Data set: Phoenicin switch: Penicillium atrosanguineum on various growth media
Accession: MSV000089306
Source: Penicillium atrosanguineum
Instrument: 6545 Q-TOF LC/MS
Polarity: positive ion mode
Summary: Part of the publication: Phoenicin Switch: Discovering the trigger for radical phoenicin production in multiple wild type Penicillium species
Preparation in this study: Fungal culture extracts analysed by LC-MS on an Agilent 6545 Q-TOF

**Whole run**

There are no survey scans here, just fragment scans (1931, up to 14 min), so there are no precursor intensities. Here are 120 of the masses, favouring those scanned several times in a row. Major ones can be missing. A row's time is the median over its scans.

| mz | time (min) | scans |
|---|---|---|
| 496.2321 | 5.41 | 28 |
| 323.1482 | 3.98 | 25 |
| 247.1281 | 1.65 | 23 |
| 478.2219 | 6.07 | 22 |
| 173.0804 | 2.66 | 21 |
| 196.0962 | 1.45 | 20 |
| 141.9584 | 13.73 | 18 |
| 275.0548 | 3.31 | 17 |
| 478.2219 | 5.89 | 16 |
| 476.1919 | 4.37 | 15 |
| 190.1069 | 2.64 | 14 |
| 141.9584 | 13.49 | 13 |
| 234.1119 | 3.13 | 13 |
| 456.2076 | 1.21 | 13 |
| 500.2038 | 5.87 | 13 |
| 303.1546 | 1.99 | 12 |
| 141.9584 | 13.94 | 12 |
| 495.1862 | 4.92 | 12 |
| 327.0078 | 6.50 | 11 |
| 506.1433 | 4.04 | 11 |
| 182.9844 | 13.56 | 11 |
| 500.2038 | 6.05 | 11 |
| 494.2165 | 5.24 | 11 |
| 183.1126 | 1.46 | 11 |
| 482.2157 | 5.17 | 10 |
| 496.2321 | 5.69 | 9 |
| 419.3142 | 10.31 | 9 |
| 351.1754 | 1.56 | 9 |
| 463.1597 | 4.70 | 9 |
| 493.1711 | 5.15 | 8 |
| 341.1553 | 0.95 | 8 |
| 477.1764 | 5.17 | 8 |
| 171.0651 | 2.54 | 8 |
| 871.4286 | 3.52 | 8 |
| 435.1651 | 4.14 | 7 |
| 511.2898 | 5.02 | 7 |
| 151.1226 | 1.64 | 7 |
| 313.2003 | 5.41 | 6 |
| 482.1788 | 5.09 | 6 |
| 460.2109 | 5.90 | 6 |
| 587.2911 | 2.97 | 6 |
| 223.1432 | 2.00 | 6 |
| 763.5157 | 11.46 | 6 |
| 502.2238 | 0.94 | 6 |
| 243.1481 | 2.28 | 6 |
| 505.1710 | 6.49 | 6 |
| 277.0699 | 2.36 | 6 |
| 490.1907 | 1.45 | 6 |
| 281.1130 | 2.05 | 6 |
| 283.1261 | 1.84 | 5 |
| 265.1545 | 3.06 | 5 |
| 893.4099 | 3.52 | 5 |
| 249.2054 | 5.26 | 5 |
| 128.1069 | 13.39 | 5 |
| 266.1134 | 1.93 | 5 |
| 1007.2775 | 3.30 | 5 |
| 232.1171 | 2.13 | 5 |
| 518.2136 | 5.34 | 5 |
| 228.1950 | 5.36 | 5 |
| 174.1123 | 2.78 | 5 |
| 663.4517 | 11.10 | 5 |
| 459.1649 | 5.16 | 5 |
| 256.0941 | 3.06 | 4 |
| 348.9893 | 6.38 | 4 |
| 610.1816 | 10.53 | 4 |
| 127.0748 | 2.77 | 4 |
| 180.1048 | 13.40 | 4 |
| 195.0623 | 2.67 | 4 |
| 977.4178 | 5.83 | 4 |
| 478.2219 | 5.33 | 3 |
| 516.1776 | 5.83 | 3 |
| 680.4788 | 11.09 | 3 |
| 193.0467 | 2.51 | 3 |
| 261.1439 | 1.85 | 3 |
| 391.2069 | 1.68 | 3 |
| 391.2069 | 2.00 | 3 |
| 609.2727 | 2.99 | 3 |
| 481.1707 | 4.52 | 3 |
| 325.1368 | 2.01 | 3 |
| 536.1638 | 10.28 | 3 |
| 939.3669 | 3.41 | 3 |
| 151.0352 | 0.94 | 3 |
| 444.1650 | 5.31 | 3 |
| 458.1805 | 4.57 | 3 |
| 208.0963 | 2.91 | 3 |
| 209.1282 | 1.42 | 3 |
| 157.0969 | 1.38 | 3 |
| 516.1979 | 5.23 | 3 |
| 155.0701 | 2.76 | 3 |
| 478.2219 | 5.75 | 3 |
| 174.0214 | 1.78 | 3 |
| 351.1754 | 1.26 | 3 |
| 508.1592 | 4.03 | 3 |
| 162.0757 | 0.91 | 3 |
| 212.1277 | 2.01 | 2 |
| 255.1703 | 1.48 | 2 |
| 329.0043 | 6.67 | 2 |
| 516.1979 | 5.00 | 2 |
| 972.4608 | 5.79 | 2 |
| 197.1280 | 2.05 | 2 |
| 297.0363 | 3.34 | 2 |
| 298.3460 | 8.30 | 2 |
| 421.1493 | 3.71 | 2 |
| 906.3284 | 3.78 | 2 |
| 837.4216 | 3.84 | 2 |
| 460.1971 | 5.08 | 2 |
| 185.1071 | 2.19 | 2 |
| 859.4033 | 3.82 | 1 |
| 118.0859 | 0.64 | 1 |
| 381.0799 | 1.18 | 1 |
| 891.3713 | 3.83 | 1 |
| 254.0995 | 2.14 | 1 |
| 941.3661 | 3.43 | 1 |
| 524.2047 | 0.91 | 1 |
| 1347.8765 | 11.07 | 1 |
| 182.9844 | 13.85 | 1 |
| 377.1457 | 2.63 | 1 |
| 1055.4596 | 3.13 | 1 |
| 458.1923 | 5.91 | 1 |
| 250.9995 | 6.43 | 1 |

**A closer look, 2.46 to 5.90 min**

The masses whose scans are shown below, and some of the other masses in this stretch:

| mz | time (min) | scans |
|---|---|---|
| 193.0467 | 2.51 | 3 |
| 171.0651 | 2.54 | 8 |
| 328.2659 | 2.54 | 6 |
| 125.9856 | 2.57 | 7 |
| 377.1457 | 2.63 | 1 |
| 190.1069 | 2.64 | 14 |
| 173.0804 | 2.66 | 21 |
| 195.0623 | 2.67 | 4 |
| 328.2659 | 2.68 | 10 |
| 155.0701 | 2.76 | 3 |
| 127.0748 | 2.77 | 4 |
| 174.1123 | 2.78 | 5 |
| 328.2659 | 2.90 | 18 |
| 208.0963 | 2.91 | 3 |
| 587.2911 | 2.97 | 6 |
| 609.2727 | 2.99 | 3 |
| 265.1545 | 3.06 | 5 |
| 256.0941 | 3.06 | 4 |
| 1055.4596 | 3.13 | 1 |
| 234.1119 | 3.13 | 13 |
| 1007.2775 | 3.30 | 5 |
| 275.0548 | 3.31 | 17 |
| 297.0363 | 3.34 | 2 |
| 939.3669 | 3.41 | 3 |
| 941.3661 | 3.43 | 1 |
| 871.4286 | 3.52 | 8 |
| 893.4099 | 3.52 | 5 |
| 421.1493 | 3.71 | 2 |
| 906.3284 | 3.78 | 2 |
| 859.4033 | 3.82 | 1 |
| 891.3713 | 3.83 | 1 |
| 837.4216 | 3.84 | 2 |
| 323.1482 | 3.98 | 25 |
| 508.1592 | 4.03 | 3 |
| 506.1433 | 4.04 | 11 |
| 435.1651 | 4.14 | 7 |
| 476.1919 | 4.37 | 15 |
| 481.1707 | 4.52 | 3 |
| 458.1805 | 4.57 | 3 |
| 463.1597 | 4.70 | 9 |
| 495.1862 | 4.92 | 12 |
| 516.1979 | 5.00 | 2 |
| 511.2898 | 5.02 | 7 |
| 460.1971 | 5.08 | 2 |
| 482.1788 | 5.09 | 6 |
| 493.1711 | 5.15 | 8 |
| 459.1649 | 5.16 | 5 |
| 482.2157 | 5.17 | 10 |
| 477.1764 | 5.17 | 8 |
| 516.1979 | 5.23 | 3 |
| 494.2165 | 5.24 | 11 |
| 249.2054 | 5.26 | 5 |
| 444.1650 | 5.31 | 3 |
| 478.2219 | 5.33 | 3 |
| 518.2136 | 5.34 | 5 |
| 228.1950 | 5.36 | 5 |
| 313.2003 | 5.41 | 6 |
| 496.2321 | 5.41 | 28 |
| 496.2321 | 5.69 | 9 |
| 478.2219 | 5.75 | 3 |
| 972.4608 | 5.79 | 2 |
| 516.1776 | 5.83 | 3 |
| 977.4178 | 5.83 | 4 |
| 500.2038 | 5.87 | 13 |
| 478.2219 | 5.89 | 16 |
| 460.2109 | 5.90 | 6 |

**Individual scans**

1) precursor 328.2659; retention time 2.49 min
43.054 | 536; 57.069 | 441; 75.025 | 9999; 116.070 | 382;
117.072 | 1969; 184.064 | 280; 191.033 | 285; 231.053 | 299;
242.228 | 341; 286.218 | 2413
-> Mass differences fit C3H6 to 286.218. Small ions: 43.054 C3H7+. Formula candidates: C19H38NOS+ 0.27. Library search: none.

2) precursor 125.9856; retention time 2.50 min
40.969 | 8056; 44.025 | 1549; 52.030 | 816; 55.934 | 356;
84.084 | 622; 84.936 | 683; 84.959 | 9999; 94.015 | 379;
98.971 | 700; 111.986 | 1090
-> Likely inorganic or metal-containing ion. (p = 0.80)

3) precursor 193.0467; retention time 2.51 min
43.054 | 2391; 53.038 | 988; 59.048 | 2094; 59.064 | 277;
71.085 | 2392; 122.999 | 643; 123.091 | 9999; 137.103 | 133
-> Ion formula C8H10NaO4+; adduct and structure open. Another ion of the same compound would help confirm this.

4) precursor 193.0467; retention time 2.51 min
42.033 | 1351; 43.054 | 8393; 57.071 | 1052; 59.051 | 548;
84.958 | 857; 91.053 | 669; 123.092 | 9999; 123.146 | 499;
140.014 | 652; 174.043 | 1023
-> Ion formula probably C8H10NaO4+. Another ion of the same compound would help confirm this. Some main peaks are unassigned, so the spectrum may be mixed.

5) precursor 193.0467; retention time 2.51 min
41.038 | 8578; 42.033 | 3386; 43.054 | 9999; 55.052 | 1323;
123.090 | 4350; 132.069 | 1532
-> Ion C8H10NaO4+, likely [M+Na]+ of C8H10O4; structure open. Another ion of the same compound would help confirm this. (p = 0.81)

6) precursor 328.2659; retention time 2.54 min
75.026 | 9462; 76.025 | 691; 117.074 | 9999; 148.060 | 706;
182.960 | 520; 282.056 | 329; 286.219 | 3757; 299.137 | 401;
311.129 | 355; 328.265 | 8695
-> Mass differences fit C3H6 to 286.219. Formula candidates: C19H38NOS+ 0.25. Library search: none.

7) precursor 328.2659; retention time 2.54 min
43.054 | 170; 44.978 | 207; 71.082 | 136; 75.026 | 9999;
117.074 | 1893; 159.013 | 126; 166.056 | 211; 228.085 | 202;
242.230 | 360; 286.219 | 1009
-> Mass differences fit C3H6 to 286.219. Formula candidates: C19H38NOS+ 0.17. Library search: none.

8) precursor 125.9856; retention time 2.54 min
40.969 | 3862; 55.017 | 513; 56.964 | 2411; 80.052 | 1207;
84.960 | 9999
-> Likely inorganic or metal-containing ion. (p = 0.80)

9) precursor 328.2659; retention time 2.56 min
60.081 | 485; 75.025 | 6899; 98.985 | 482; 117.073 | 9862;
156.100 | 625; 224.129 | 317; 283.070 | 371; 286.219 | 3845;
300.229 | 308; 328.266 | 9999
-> Mass differences fit C3H6 to 286.219. Formula candidates: C19H38NOS+ 0.28. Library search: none.

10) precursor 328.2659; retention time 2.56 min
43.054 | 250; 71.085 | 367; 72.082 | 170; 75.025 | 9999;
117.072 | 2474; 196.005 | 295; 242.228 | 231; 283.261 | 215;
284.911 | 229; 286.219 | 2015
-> Mass differences fit C3H6 to 286.219. Formula candidates: C19H38NOS+ 0.30. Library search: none.

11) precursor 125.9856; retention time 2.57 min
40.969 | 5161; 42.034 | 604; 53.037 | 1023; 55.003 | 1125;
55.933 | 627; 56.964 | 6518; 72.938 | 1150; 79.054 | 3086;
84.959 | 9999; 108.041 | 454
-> Likely inorganic or metal-containing ion. (p = 0.80)

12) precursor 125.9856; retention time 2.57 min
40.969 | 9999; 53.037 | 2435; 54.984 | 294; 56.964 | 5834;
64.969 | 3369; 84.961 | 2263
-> Likely inorganic or metal-containing ion. (p = 0.80)

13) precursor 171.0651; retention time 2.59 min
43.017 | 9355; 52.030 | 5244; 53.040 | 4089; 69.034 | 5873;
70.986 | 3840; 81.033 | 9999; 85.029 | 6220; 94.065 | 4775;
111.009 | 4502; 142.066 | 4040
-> Elutes with scan 5, and the two masses fit one molecule, C8H10O4, as [M+Na]+ there and [M+H]+ here. That would make the ion C8H11O4+.

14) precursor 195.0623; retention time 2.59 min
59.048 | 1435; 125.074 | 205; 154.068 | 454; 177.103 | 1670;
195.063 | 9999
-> Ion formula probably C8H12NaO4+.

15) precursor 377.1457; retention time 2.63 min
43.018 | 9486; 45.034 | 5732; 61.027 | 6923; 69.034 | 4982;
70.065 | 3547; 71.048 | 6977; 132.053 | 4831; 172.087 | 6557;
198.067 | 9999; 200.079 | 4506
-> Assigned ions: 172.087 C10H10N3+, 45.034 C2H5O+, 43.018 C2H3O+. [M+H]+ of C17H20N4O6, probably Riboflavin, Cc1cc2nc3c(=O)[nH]c(=O)nc-3n(CC(O)C(O)C(O)CO)c2cc1C. (p = 0.81). Class: Pteridines and derivatives.
Chance of each structure for C17H20N4O6 [M+H]+: Riboflavin, Cc1cc2nc3c(=O)[nH]c(=O)nc-3n(CC(O)C(O)C(O)CO)c2cc1C (81%) | Cc1cc2nc3[nH]c(=O)n(CC(O)C(O)C(O)CO)c(=O)c3nc2cc1C (4%) | something else (15%)

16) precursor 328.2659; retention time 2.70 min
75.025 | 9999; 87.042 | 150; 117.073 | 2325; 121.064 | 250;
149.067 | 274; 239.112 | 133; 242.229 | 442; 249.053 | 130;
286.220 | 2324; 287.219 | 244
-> Mass differences fit C3H6 to 286.220. Formula candidates: C19H38NOS+ 0.31. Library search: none.

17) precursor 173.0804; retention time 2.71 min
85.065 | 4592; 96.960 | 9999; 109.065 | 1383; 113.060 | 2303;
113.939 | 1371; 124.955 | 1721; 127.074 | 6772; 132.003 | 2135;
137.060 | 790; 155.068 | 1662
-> Mass differences fit CH2O2 to 127.074, C2H4O2 to 113.060, CH2O2 + H2O to 109.065. Ion formula probably C8H13O4+. A better scan would help confirm this.

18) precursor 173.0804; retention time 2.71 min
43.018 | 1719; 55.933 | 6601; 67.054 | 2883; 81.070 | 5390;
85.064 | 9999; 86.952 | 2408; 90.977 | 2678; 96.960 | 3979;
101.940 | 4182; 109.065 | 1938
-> Mass differences fit CH2O2 + H2O to 109.065. Fragments: 109.065 C7H9O+, 85.064 C5H9O+, 81.070 C6H9+, 67.054 C5H7+. Ion C8H13O4+, likely [M+H]+ of C8H12O4; structure open. Some main peaks are unassigned, so the spectrum may be mixed.

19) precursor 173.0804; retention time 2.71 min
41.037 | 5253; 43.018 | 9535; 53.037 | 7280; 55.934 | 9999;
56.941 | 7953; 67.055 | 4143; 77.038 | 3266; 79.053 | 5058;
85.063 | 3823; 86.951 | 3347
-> Ion formula C8H13O4+; adduct and structure open. A better scan would help confirm this.

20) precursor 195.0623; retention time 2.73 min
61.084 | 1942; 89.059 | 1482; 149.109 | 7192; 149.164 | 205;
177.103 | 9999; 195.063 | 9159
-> Appears at about the same time as scan 18, and together they fit one molecule, C8H12O4, as [M+H]+ there and [M+Na]+ here. So this ion is probably C8H12NaO4+.

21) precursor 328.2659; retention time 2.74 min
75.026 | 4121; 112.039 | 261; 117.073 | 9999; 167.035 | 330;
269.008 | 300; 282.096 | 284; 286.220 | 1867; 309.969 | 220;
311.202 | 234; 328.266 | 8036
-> Mass differences fit C3H6 to 286.220. Formula candidates: C19H38NOS+ 0.33. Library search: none.

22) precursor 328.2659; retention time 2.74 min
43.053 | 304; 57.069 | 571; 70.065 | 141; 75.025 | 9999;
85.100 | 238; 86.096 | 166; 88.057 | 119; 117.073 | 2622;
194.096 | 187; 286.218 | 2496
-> Mass differences fit C3H6 to 286.218. Small ions: 57.069 C4H9+. Formula candidates: C19H38NOS+ 0.34. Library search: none.

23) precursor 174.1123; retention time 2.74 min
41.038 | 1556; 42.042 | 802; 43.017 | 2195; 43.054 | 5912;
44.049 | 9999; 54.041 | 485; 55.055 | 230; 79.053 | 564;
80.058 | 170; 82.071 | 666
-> Assigned product ions: 44.049 C2H6N+, 43.054 C3H7+, 43.017 C2H3O+, 41.038 C3H5+. [M+H]+ of C8H15NO3; probably N-acetyl-l-leucine, CC(=O)NC(CC(C)C)C(=O)O or a near isomer. (p = 0.79) Class: Carboxylic acids and derivatives.

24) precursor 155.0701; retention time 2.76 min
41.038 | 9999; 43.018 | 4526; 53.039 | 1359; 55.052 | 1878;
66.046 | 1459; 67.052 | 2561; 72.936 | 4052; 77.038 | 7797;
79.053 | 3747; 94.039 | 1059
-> Fragments: 79.053 C6H7+, 77.038 C6H5+, 53.039 C4H5+, 43.018 C2H3O+, 41.038 C3H5+. Ion C8H11O3+, likely [M+H]+ of C8H10O3; structure open. (p = 0.87)

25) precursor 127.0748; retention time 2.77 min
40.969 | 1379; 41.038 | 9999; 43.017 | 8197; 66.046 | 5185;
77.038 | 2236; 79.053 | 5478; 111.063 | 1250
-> Assigned ions: 79.053 C6H7+, 43.017 C2H3O+, 41.038 C3H5+. Ion C7H11O2+, likely [M+H]+ of C7H10O2; structure open. (p = 0.78)

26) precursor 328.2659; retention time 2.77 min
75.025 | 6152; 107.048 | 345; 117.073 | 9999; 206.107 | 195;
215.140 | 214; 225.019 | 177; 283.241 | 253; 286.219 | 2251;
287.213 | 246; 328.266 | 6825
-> Mass differences fit C3H6 to 286.219. Formula candidates: C19H38NOS+ 0.34. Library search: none.

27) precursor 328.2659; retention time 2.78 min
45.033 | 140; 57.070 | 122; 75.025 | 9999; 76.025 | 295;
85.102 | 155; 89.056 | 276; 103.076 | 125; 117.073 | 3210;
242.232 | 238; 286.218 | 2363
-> Mass differences fit C3H6 to 286.218. Formula candidates: C19H38NOS+ 0.36. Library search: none.

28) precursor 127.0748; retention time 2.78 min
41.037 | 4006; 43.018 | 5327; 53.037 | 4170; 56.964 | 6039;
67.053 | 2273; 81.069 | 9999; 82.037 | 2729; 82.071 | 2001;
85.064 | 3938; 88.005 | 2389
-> Mass differences fit C2H2O to 85.064, CH2O2 to 81.069, C2H4O2 to 67.053. Fragments: 81.069 C6H9+, 53.037 C4H5+, 43.018 C2H3O+. Ion C7H11O2+, likely [M+H]+ of C7H10O2; structure open. (p = 0.74)

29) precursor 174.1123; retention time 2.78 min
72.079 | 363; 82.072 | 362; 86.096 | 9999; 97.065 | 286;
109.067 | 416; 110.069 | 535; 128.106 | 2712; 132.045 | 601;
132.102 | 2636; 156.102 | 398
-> Mass differences fit C2H2O to 132.102, CH2O2 to 128.106. Assigned ions: 132.102 C6H14NO2+, 128.106 C7H14NO+, 86.096 C5H12N+. [M+H]+ of C8H15NO3; a weak lead is N-acetyl-l-leucine, CC(=O)NC(CC(C)C)C(=O)O or something close to it. (p = 0.62)

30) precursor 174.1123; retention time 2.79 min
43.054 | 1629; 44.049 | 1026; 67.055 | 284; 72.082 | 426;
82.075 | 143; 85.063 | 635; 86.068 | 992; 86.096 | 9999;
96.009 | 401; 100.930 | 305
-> [M+H]+ of C8H15NO3; probably N-acetyl-l-leucine, CC(=O)NC(CC(C)C)C(=O)O or a near isomer. (p = 0.75)

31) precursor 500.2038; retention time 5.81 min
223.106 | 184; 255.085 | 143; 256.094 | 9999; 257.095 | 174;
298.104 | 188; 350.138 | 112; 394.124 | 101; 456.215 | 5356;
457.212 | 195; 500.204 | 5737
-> Mass differences fit CO2 to 456.215. Ion formula probably C28H31NNaO6+. Another ion of the same compound would help confirm this. (p = 0.71)

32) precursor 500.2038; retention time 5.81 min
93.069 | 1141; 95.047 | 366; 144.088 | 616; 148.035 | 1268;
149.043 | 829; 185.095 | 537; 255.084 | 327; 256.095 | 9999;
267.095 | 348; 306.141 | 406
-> Ion formula probably C28H31NNaO6+. Another ion of the same compound would help confirm this. (p = 0.71)

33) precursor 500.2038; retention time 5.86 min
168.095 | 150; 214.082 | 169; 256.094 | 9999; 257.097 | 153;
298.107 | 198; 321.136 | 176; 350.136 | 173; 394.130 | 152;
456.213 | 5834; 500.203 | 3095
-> Mass differences fit CO2 to 456.213. Ion formula probably C28H31NNaO6+. Another ion of the same compound would help confirm this. (p = 0.66)

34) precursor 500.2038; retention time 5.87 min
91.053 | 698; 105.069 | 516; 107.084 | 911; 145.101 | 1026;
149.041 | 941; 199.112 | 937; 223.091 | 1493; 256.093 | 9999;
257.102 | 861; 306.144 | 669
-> Ion formula probably C28H31NNaO6+. Another ion of the same compound would help confirm this. (p = 0.66)

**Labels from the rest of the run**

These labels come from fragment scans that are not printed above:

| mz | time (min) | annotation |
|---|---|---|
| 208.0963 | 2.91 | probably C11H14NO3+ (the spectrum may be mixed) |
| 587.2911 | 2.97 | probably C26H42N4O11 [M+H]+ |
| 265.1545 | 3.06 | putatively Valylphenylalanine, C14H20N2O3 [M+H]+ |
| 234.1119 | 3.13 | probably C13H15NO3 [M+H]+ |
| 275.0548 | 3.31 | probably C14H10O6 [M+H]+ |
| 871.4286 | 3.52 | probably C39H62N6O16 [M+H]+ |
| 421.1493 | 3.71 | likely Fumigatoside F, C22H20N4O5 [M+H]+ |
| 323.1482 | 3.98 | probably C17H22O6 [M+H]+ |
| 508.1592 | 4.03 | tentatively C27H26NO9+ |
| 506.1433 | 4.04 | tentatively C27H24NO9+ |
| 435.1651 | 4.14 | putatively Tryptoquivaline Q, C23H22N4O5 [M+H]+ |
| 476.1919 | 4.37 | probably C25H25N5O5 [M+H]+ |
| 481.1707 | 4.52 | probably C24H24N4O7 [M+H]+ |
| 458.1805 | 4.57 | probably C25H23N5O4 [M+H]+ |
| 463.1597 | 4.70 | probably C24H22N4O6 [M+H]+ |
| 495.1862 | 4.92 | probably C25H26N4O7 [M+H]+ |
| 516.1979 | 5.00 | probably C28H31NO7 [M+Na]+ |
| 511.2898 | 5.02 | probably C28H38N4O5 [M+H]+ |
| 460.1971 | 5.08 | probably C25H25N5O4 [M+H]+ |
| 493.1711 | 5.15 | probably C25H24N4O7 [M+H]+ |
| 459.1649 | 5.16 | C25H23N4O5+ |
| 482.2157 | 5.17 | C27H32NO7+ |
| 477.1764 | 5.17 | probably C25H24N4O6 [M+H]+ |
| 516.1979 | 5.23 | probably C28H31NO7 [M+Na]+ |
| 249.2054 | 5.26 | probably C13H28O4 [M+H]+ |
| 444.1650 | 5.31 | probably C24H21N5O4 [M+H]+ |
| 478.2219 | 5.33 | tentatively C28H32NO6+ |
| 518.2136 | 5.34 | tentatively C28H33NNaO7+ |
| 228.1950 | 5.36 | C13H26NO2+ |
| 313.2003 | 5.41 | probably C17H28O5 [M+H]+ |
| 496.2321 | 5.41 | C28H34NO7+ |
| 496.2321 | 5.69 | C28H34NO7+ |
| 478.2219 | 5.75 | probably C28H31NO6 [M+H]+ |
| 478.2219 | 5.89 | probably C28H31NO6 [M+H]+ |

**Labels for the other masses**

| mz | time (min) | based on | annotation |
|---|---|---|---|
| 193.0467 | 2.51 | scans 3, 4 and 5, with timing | probably [M+Na]+ of the molecule that gives 171.0651 (C8H10O4) |
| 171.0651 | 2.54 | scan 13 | probably C8H10O4 [M+H]+ |
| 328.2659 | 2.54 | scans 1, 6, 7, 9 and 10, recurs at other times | unassigned (perhaps background, or a peak's tail) |
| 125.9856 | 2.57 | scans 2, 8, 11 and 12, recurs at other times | probably an inorganic or metal-containing ion (perhaps background, or a peak's tail) |
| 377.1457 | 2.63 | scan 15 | likely Riboflavin, C17H20N4O6 [M+H]+ |
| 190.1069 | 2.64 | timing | probably [M+NH4]+ of the molecule that gives 173.0804 (C8H12O4) |
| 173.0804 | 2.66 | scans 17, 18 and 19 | probably C8H12O4 [M+H]+ (the spectrum may be mixed) |
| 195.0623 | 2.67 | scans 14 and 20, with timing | probably [M+Na]+ of the molecule that gives 173.0804 (C8H12O4) |
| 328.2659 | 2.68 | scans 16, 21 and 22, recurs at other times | unassigned (perhaps background, or a peak's tail) |
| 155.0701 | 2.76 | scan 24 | probably C8H10O3 [M+H]+ |
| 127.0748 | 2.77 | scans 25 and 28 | probably C7H10O2 [M+H]+ |
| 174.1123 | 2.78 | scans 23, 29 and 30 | likely N-acetyl-l-leucine or an isomer, C8H15NO3 [M+H]+ |
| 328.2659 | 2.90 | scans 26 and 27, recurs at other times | unassigned (perhaps background, or a peak's tail) |
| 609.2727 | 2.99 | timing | probably [M+Na]+ of the molecule that gives 587.2911 (C26H42N4O11) |
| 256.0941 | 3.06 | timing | probably [M+Na]+ of the molecule that gives 234.1119 (C13H15NO3) |
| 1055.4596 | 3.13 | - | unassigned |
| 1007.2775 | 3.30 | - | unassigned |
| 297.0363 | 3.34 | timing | probably [M+Na]+ of the molecule that gives 275.0548 (C14H10O6) |
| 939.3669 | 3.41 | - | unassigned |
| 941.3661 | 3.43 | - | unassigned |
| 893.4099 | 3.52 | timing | probably [M+Na]+ of the molecule that gives 871.4286 (C39H62N6O16) |
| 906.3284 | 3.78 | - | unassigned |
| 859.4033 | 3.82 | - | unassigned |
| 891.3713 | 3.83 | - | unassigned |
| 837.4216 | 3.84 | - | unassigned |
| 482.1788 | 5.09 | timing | probably [M+Na]+ of the molecule that gives 460.1971 (C25H25N5O4) |
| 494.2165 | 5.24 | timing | probably [M+H]+ of the molecule that gives 516.1979 (C28H31NO7) |
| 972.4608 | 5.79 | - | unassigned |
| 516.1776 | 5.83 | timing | probably [M+K]+ of the molecule that gives 478.2219 (C28H31NO6) |
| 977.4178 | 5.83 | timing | probably [2M+Na]+ of the molecule that gives 478.2219 (C28H31NO6) |
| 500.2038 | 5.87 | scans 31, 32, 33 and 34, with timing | probably [M+Na]+ of the molecule that gives 478.2219 (C28H31NO6) |
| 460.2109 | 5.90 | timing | probably [M+H-H2O]+ of the molecule that gives 478.2219 (C28H31NO6) |

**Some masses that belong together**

- At 2.54 min, 2 masses probably come from one molecule, C8H10O4: 171.0651 [M+H]+ and 193.0467 [M+Na]+.
- At 2.66 min, 3 masses probably come from one molecule, C8H12O4: 173.0804 [M+H]+, 195.0623 [M+Na]+ and 190.1069 [M+NH4]+.
- At 2.97 min, 2 masses probably come from one molecule, C26H42N4O11: 587.2911 [M+H]+ and 609.2727 [M+Na]+.
- At 3.13 min, 2 masses probably come from one molecule, C13H15NO3: 234.1119 [M+H]+ and 256.0941 [M+Na]+.
- At 3.31 min, 2 masses probably come from one molecule, C14H10O6: 275.0548 [M+H]+ and 297.0363 [M+Na]+.
- At 3.52 min, 2 masses probably come from one molecule, C39H62N6O16: 871.4286 [M+H]+ and 893.4099 [M+Na]+.
- At 5.08 min, 2 masses probably come from one molecule, C25H25N5O4: 460.1971 [M+H]+ and 482.1788 [M+Na]+.
- At 5.23 min, 2 masses probably come from one molecule, C28H31NO7: 516.1979 [M+Na]+ and 494.2165 [M+H]+.
- At 5.89 min, 5 masses probably come from one molecule, C28H31NO6: 478.2219 [M+H]+, 500.2038 [M+Na]+, 516.1776 [M+K]+, 460.2109 [M+H-H2O]+ and 977.4178 [2M+Na]+.